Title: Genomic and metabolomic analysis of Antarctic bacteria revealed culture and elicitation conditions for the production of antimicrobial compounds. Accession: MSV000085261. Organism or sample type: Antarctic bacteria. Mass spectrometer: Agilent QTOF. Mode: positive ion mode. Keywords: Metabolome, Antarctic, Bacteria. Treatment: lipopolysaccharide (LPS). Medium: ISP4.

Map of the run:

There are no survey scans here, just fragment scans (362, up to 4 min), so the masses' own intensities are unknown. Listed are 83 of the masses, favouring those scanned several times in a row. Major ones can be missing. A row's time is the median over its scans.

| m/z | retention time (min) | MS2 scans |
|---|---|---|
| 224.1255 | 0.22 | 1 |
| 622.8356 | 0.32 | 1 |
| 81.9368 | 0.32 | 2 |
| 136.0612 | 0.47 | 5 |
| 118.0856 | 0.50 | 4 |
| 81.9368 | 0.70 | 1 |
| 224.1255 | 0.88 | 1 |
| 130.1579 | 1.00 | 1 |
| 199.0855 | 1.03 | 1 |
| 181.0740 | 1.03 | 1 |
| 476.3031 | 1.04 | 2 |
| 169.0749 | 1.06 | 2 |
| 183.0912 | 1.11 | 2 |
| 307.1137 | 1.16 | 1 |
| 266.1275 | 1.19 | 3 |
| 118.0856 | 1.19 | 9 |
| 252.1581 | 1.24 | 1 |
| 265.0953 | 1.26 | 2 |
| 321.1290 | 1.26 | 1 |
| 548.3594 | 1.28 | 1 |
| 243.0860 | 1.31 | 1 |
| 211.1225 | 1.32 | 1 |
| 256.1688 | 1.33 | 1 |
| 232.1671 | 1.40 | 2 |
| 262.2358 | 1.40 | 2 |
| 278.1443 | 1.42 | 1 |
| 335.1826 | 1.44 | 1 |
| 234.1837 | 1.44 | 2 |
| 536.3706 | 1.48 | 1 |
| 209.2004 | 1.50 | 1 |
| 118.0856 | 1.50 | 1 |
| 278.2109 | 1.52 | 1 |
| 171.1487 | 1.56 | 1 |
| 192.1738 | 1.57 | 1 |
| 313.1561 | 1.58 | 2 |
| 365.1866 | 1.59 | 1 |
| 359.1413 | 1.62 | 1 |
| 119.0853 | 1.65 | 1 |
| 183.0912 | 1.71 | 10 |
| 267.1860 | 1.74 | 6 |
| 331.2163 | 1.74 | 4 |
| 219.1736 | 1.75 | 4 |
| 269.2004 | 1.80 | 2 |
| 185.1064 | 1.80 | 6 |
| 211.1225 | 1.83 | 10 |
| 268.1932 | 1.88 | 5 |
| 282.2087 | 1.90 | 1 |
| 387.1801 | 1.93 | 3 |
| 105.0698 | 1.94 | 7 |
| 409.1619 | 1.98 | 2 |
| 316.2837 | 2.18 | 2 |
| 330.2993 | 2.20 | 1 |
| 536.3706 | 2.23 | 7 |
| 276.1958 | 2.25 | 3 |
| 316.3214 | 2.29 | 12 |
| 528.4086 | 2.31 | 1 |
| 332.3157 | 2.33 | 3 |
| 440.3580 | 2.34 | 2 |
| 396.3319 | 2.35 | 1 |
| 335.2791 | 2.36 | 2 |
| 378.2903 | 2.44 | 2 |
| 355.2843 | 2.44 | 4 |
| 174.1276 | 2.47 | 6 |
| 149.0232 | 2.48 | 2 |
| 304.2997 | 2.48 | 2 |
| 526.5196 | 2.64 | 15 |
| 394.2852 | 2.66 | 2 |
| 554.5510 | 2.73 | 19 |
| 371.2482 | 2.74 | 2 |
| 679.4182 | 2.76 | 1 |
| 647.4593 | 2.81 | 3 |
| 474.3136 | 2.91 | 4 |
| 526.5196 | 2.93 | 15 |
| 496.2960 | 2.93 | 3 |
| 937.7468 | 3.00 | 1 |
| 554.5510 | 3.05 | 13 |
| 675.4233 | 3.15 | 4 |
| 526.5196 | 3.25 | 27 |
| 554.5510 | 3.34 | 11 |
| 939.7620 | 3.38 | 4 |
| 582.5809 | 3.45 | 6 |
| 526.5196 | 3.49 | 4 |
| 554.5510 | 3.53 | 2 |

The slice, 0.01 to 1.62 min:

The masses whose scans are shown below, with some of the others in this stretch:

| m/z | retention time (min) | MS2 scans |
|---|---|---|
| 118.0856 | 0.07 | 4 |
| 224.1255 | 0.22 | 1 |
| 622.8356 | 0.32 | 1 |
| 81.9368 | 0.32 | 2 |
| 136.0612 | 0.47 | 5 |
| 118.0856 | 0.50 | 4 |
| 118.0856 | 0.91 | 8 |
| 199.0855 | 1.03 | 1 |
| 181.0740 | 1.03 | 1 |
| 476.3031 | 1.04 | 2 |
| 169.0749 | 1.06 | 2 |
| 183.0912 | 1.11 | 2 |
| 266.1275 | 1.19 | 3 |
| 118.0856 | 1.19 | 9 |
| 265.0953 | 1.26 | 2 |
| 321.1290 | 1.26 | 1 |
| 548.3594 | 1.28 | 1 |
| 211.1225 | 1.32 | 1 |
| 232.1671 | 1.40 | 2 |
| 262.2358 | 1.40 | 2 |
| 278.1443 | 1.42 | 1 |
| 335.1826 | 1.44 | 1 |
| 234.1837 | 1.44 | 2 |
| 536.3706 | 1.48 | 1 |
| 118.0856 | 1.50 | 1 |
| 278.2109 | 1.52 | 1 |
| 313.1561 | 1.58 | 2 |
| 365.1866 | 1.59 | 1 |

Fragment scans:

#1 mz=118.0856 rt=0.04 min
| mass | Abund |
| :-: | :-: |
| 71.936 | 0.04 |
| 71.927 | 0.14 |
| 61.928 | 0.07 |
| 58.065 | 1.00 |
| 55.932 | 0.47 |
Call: The ion is C5H12NO2+.
Peak formulas, by exact mass:
  m/z 58.065 C3H8N+ loss of C2H4O2

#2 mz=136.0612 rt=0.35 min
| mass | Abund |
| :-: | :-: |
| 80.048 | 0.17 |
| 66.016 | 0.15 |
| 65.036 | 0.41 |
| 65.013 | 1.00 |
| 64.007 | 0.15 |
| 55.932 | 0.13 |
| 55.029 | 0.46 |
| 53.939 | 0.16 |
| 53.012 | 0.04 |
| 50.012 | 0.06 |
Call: The ion is C5H6N5+.
Peak formulas, by exact mass:
  m/z 65.013 C3HN2+ loss of C2H5N3
  m/z 55.029 C2H3N2+ loss of C3H3N3
  m/z 53.012 C2HN2+ loss of C3H5N3

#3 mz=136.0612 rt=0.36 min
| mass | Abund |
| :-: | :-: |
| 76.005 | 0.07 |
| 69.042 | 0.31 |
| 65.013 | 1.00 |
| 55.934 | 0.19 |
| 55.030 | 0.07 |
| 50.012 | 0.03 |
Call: The ion is C5H6N5+.
Peak formulas, by exact mass:
  m/z 65.013 C3HN2+ loss of C2H5N3
  m/z 55.030 C2H3N2+ loss of C3H3N3

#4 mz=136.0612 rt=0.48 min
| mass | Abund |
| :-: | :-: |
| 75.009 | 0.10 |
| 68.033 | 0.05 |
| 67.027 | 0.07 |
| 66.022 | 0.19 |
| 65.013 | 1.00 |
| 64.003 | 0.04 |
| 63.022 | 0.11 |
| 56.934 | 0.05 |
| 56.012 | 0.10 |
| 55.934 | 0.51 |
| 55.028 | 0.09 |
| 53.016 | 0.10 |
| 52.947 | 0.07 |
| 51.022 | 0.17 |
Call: The ion is C5H6N5+.
Peak formulas, by exact mass:
  m/z 65.013 C3HN2+ loss of C2H5N3
  m/z 55.028 C2H3N2+ loss of C3H3N3

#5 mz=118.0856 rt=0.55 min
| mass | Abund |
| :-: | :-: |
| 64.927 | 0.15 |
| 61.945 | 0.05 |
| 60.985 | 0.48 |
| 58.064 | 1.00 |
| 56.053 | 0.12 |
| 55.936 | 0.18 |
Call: The ion is C5H12NO2+. Class: Carboxylic acids and derivatives.
Peak formulas, by exact mass:
  m/z 58.064 C3H8N+ loss of C2H4O2

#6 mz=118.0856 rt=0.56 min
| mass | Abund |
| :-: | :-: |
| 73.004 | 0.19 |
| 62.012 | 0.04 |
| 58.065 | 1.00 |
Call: The ion is C5H12NO2+.
Peak formulas, by exact mass:
  m/z 58.065 C3H8N+ loss of C2H4O2

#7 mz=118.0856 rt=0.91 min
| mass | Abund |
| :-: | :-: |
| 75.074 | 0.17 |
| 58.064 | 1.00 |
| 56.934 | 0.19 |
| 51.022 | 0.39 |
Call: The ion is C5H12NO2+.
Peak formulas, by exact mass:
  m/z 58.064 C3H8N+ loss of C2H4O2
  m/z 51.022 C4H3+

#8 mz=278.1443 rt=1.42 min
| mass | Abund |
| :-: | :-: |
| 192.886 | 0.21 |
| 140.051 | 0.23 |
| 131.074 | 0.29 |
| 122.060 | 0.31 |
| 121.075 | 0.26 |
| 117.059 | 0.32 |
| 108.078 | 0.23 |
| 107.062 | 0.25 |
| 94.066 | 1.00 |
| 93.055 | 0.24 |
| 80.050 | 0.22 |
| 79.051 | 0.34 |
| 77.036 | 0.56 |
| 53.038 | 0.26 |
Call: Low-mass fragments fit 94.066 C6H8N+, 80.050 C5H6N+. No confident formula. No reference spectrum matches.

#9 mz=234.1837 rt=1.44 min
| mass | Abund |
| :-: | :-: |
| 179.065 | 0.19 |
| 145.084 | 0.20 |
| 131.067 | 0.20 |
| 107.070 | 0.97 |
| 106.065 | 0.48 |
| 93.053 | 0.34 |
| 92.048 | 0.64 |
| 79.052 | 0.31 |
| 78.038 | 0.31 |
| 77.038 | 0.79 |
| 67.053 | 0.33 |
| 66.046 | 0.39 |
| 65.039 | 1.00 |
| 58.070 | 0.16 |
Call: Tentative composition C15H24NO+.
Peak formulas, by exact mass:
  m/z 106.065 C7H8N+ loss of C8H16O
  m/z 92.048 C6H6N+ loss of C9H18O
  m/z 77.038 C6H5+ loss of C9H19NO
  m/z 67.053 C5H7+ loss of C10H17NO
  m/z 65.039 C5H5+ loss of C10H19NO

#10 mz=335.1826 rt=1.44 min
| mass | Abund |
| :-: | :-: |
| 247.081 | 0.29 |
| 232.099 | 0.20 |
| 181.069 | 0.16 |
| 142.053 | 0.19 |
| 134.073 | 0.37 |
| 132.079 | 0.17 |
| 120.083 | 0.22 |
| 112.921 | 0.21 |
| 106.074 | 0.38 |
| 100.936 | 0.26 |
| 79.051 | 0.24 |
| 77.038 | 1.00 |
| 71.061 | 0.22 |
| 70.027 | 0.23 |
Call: Low-mass fragments fit 71.061 C3H7N2+. No confident formula. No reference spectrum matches.

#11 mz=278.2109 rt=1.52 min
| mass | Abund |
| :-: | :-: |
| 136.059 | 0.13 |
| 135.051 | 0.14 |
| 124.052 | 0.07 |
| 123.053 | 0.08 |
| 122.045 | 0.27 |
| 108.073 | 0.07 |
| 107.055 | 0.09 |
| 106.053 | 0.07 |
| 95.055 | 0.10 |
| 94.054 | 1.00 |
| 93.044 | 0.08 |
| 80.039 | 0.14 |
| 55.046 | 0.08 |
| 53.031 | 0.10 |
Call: The ion is C17H28NO2+. This scan alone may not settle the call. Some main peaks are unassigned, so the spectrum may be mixed.

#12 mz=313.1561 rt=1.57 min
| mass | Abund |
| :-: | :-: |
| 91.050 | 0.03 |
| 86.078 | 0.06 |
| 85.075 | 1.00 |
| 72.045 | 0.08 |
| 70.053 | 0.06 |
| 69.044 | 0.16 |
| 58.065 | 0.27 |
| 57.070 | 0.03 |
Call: Low-mass fragments fit 85.075 C4H9N2+, 72.045 C3H6NO+, 69.044 C3H5N2+, 58.065 C3H8N+. Candidate ion formulas, none certain: C15H25N2O3S+ 0.27. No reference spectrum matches.

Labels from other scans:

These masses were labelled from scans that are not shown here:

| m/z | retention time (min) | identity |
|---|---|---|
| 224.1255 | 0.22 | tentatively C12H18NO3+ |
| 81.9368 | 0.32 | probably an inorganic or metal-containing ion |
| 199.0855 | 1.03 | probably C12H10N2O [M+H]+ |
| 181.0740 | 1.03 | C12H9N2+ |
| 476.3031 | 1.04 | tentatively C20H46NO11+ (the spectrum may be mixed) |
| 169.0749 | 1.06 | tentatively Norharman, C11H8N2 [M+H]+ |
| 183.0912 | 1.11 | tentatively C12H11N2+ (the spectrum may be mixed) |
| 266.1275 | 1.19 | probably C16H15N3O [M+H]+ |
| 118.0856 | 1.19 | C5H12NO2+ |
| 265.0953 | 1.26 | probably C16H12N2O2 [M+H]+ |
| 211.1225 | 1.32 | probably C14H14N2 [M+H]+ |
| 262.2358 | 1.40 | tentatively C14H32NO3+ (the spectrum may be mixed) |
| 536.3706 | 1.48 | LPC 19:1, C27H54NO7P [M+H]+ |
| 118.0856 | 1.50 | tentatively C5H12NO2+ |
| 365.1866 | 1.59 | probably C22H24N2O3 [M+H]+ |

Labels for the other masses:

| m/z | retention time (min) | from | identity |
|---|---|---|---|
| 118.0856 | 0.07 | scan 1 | C5H12NO2+ |
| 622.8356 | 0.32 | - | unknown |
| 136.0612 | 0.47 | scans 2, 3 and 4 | C5H6N5+ |
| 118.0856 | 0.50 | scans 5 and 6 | C5H12NO2+ |
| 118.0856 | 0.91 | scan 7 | C5H12NO2+ |
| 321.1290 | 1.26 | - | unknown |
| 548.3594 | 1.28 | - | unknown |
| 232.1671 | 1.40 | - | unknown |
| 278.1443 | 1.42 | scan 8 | unknown |
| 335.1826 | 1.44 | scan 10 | unknown |
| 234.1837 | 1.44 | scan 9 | tentatively C15H24NO+ |
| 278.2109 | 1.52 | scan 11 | probably C17H28NO2+ (the spectrum may be mixed) |
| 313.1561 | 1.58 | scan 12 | unknown |